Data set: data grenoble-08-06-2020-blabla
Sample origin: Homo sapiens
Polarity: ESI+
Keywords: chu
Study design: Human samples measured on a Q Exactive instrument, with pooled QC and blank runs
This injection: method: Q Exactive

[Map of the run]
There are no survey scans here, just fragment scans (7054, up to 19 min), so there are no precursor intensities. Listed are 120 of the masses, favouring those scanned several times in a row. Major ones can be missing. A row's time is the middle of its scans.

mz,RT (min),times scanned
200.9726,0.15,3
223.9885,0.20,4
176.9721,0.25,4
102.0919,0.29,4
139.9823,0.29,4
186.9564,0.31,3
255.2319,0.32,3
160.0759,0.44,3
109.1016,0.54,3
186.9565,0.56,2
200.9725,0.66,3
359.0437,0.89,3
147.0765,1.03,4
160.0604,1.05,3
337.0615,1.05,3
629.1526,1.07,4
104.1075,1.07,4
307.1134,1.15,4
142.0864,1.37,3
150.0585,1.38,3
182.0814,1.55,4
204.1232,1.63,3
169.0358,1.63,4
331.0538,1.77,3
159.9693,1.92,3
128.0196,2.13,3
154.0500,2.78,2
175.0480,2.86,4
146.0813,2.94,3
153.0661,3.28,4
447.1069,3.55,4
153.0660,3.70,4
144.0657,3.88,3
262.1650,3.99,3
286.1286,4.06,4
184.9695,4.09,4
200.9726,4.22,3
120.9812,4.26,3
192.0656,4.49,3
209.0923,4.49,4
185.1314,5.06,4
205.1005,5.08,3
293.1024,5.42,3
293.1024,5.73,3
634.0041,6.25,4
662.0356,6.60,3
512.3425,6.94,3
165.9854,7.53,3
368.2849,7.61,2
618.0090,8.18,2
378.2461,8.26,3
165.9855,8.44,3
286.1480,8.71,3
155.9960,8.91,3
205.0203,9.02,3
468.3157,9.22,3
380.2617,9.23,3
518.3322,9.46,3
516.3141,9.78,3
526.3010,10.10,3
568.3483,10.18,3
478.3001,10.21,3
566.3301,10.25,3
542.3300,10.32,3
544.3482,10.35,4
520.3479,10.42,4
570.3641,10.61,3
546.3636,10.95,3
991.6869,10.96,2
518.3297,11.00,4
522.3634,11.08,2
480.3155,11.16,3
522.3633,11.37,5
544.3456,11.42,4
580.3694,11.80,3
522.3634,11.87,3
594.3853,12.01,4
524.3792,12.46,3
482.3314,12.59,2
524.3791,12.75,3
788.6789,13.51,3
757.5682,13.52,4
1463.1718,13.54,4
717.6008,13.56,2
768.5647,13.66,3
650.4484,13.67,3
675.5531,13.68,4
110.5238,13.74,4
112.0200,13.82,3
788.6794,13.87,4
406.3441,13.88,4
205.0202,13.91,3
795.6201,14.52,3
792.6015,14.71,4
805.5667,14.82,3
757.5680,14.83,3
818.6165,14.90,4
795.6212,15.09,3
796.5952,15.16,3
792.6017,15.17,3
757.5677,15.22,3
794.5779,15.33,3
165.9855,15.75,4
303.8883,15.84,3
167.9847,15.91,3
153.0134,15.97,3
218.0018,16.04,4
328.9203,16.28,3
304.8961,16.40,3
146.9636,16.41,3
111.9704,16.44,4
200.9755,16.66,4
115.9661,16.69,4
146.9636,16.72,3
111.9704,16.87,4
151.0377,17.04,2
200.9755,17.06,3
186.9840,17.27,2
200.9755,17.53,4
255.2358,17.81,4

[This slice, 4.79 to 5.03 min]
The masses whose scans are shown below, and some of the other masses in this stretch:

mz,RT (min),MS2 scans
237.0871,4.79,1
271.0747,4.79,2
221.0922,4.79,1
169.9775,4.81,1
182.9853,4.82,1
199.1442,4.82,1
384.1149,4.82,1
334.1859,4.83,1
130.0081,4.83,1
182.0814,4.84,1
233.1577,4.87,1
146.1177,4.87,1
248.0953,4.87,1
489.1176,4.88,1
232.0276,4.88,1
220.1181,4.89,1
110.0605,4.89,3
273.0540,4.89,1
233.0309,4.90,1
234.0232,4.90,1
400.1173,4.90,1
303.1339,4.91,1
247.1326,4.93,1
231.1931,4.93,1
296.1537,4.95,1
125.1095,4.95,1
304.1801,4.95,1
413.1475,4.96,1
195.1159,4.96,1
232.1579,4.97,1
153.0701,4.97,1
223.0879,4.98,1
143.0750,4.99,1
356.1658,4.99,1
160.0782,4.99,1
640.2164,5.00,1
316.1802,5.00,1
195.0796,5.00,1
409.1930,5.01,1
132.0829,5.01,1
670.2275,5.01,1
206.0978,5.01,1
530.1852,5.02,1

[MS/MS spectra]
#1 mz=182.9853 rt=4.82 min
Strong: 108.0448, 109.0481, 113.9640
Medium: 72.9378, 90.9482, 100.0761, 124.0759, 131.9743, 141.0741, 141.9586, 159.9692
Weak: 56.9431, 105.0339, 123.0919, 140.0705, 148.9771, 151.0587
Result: Reads as iron adduct ion (FeC5H7N2O2+). (p = 0.88)

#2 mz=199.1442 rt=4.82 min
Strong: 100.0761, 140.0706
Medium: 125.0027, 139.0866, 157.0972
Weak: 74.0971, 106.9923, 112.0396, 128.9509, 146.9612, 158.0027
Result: The ion is C10H19N2O2+. (p = 0.96).
Annotated peaks:
74.0971: C4H12N+
100.0761: C5H10NO+ (loss of C5H9NO)
112.0396: C5H6NO2+ (loss of C5H13N)
139.0866: C7H11N2O+ (loss of C3H8O)
140.0706: C7H10NO2+ (loss of C3H9N)
157.0972: C7H13N2O2+ (loss of C3H6)

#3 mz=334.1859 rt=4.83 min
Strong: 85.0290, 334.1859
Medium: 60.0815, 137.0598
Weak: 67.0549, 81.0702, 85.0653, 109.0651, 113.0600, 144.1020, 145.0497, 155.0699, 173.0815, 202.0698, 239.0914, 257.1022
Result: A weak lead: CAR 8:1;O3, C15H27NO7, [M+H]+. (p = 0.65).
Annotated peaks:
60.0815: C3H10N+
67.0549: C5H7+
81.0702: C6H9+
85.0290: C4H5O2+
85.0653: C5H9O+
109.0651: C7H9O+
113.0600: C6H9O2+
137.0598: C8H9O2+
144.1020: C7H14NO2+
145.0497: C6H9O4+
155.0699: C8H11O3+
173.0815: C8H13O4+
239.0914: C12H15O5+
257.1022: C12H17O6+
334.1859: C15H28NO7+ precursor

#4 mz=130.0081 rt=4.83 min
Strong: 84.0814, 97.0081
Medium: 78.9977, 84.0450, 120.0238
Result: Reads as aluminium adduct ion (AlC3H5NO3+). (p = 0.52)

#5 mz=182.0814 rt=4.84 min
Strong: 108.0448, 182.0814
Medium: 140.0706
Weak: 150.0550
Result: Tentatively N-(4-hydroxy-3-methoxyphenyl)acetamide, COc1cc(NC(C)=O)ccc1O (C9H11NO3, [M+H]+). (p = 0.53).
Annotated peaks:
108.0448: C6H6NO+ (loss of C3H6O2)
140.0706: C7H10NO2+ (loss of C2H2O)
150.0550: C8H8NO2+ (loss of CH4O)
182.0814: C9H12NO3+ precursor
Structure candidates for C9H11NO3 [M+H]+, most likely first:
N-(4-hydroxy-3-methoxyphenyl)acetamide, COc1cc(NC(C)=O)ccc1O 53%
N-(3-hydroxy-4-methoxyphenyl)acetamide, COc1ccc(NC(C)=O)cc1O 9%
something else 38%

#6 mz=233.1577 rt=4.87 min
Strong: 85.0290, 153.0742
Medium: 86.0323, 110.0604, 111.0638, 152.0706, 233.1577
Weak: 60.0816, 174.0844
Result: The ion is C11H22NO4+. What was isolated is the M+1 isotope of that ion.

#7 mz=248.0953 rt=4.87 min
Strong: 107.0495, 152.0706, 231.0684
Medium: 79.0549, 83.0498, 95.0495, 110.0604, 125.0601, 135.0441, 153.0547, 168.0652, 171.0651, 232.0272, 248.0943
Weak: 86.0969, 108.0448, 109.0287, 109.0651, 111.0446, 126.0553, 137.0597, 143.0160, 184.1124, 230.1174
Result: The ion is C10H18NO4S+. This scan alone may not settle the call. (p = 0.98).
Annotated peaks:
79.0549: C6H7+
83.0498: C5H7O+
95.0495: C6H7O+
107.0495: C7H7O+
109.0287: C6H5O2+
109.0651: C7H9O+
111.0446: C6H7O2+
125.0601: C7H9O2+
135.0441: C8H7O2+
137.0597: C8H9O2+
143.0160: C6H7O2S+
152.0706: C8H10NO2+
153.0547: C8H9O3+
168.0652: C8H10NO3+
171.0651: C8H11O4+ (loss of C2H7NS)
231.0684: C10H15O4S+ (loss of NH3)
248.0943: C10H18NO4S+ precursor

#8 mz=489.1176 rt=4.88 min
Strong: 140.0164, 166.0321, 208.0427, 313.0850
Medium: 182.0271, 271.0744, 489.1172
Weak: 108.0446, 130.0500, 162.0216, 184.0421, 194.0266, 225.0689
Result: C19H25N2O11S+; most likely C19H24N2O11S as [M+H]+. No structure assigned. (p = 0.98).
Annotated peaks:
108.0446: C6H6NO+
130.0500: C5H8NO3+
140.0164: C6H6NOS+
166.0321: C8H8NOS+
182.0271: C8H8NO2S+
208.0427: C10H10NO2S+
489.1172: C19H25N2O11S+ precursor
Structure candidates for C19H24N2O11S [M+H]+, most likely first:
CC(=O)Nc1ccc(O)c(SCC(NC(C)=O)C(=O)OC2OC(C(=O)O)C(O)C(O)C2O)c1 (in silico) 14%
CC(=O)Nc1ccc(OC2OC(C(=O)O)C(O)C(O)C2O)c(SCC(NC(C)=O)C(=O)O)c1 (in silico) 9%
something else 77%

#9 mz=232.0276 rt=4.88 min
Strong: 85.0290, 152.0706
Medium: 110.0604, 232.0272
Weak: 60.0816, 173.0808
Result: Likely Paracetamol sulfate, CC(=O)Nc1ccc(OS(=O)(=O)O)cc1 (C8H9NO5S, [M+H]+). (p = 0.80).
Annotated peaks:
85.0290: C4H5O2+
110.0604: C6H8NO+
152.0706: C8H10NO2+ (piece *Oc1ccc(NC(C)=O)cc1)
232.0272: C8H10NO5S+ precursor
Structure candidates for C8H9NO5S [M+H]+, most likely first:
Paracetamol sulfate, CC(=O)Nc1ccc(OS(=O)(=O)O)cc1 80%
something else 20%

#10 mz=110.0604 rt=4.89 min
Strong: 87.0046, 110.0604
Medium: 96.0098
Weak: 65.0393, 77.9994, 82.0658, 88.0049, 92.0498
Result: The ion is C6H8NO+. May be an in-source fragment. Much of the strong signal is not assigned to this ion.

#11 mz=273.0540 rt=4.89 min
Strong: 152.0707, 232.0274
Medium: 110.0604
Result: The ion is C10H13N2O5S+. (p = 0.98).
Annotated peaks:
110.0604: C6H8NO+
152.0707: C8H10NO2+
232.0274: C8H10NO5S+ (loss of C2H3N)

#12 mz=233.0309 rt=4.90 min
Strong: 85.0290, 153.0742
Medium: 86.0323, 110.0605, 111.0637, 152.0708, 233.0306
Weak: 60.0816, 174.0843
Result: The ion is C8H10NO5S+. What was isolated is the M+1 isotope of that ion.

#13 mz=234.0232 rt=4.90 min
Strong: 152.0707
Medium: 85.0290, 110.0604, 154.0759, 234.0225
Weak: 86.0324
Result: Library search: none. Formula: undetermined.

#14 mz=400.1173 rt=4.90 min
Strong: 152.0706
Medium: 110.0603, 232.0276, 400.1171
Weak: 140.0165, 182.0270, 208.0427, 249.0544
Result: Likely CC(=O)Nc1ccc(O)c(SCC(NC(=O)CCC(N)C(=O)O)C(=O)O)c1 (C16H21N3O7S, [M+H]+). This scan alone may not settle the call. (p = 0.71).
Annotated peaks:
110.0603: C6H8NO+
140.0165: C6H6NOS+
152.0706: C8H10NO2+ (piece *c1cc(NC(C)=O)ccc1O)
182.0270: C8H8NO2S+ (piece *Sc1cc(NC(C)=O)ccc1O)
208.0427: C10H10NO2S+
232.0276: C8H10NO5S+
249.0544: C8H13N2O5S+ (piece *SCC(NC(=O)CCC(N)C(=O)O)C(=O)O)
400.1171: C16H22N3O7S+ precursor
Structure candidates for C16H21N3O7S [M+H]+, most likely first:
CC(=O)Nc1ccc(O)c(SCC(NC(=O)CCC(N)C(=O)O)C(=O)O)c1 71%
something else 29%

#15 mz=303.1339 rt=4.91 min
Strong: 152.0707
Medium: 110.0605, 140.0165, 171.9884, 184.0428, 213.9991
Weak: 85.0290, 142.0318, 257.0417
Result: Tentative composition C16H19N2O4+. (p = 0.85).
Annotated peaks:
85.0290: C4H5O2+
110.0605: C6H8NO+
152.0707: C8H10NO2+

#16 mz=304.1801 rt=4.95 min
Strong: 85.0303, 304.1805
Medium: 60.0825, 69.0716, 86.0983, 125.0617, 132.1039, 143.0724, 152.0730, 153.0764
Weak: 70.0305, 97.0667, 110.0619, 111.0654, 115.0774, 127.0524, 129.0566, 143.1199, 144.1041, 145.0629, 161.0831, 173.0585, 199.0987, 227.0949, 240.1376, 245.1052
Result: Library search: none. Formula: undetermined.

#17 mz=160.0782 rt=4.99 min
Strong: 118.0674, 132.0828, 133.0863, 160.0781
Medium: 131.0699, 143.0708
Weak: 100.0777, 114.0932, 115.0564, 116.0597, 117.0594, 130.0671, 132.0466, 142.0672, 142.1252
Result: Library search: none. Formula: undetermined. Neutral losses: H2O to 142.0672, CO to 132.0828, C2H2O to 118.0674.

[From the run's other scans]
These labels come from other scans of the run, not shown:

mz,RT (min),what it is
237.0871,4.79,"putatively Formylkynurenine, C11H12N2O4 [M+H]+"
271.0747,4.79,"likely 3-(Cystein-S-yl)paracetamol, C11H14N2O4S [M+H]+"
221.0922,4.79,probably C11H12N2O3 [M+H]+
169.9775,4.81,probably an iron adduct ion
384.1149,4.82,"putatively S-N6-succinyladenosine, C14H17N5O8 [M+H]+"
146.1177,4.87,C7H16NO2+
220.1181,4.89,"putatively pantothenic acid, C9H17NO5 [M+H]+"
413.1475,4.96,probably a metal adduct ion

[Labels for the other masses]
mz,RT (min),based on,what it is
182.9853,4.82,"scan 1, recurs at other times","probably an iron adduct ion (perhaps background, or a peak's tail)"
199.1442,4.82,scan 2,C10H19N2O2+
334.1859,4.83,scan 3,"tentatively CAR 8:1;O3, C15H27NO7 [M+H]+"
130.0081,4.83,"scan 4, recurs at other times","probably an aluminium adduct ion (perhaps background, or a peak's tail)"
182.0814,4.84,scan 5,"tentatively N-(4-hydroxy-3-methoxyphenyl)acetamide, C9H11NO3 [M+H]+"
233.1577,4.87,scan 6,perhaps an isotope peak of C11H22NO4+
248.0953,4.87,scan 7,probably C10H18NO4S+
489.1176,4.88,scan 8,probably C19H24N2O11S [M+H]+
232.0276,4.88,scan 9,"likely Paracetamol sulfate, C8H9NO5S [M+H]+"
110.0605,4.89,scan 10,probably C6H8NO+ (the spectrum may be mixed)
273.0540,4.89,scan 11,C10H13N2O5S+
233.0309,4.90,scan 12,perhaps an isotope peak of C8H10NO5S+
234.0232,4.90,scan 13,unassigned
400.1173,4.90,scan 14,"likely CC(=O)Nc1ccc(O)c(SCC(NC(=O)CCC(N)C(=O)O)C(=O)O)c1, C16H21N3O7S [M+H]+"
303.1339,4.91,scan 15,tentatively C16H19N2O4+
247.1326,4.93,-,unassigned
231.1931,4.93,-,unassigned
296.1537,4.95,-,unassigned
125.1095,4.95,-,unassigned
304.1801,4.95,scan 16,unassigned
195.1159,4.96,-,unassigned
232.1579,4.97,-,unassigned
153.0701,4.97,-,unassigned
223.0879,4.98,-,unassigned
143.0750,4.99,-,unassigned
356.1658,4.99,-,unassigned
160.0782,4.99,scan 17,unassigned
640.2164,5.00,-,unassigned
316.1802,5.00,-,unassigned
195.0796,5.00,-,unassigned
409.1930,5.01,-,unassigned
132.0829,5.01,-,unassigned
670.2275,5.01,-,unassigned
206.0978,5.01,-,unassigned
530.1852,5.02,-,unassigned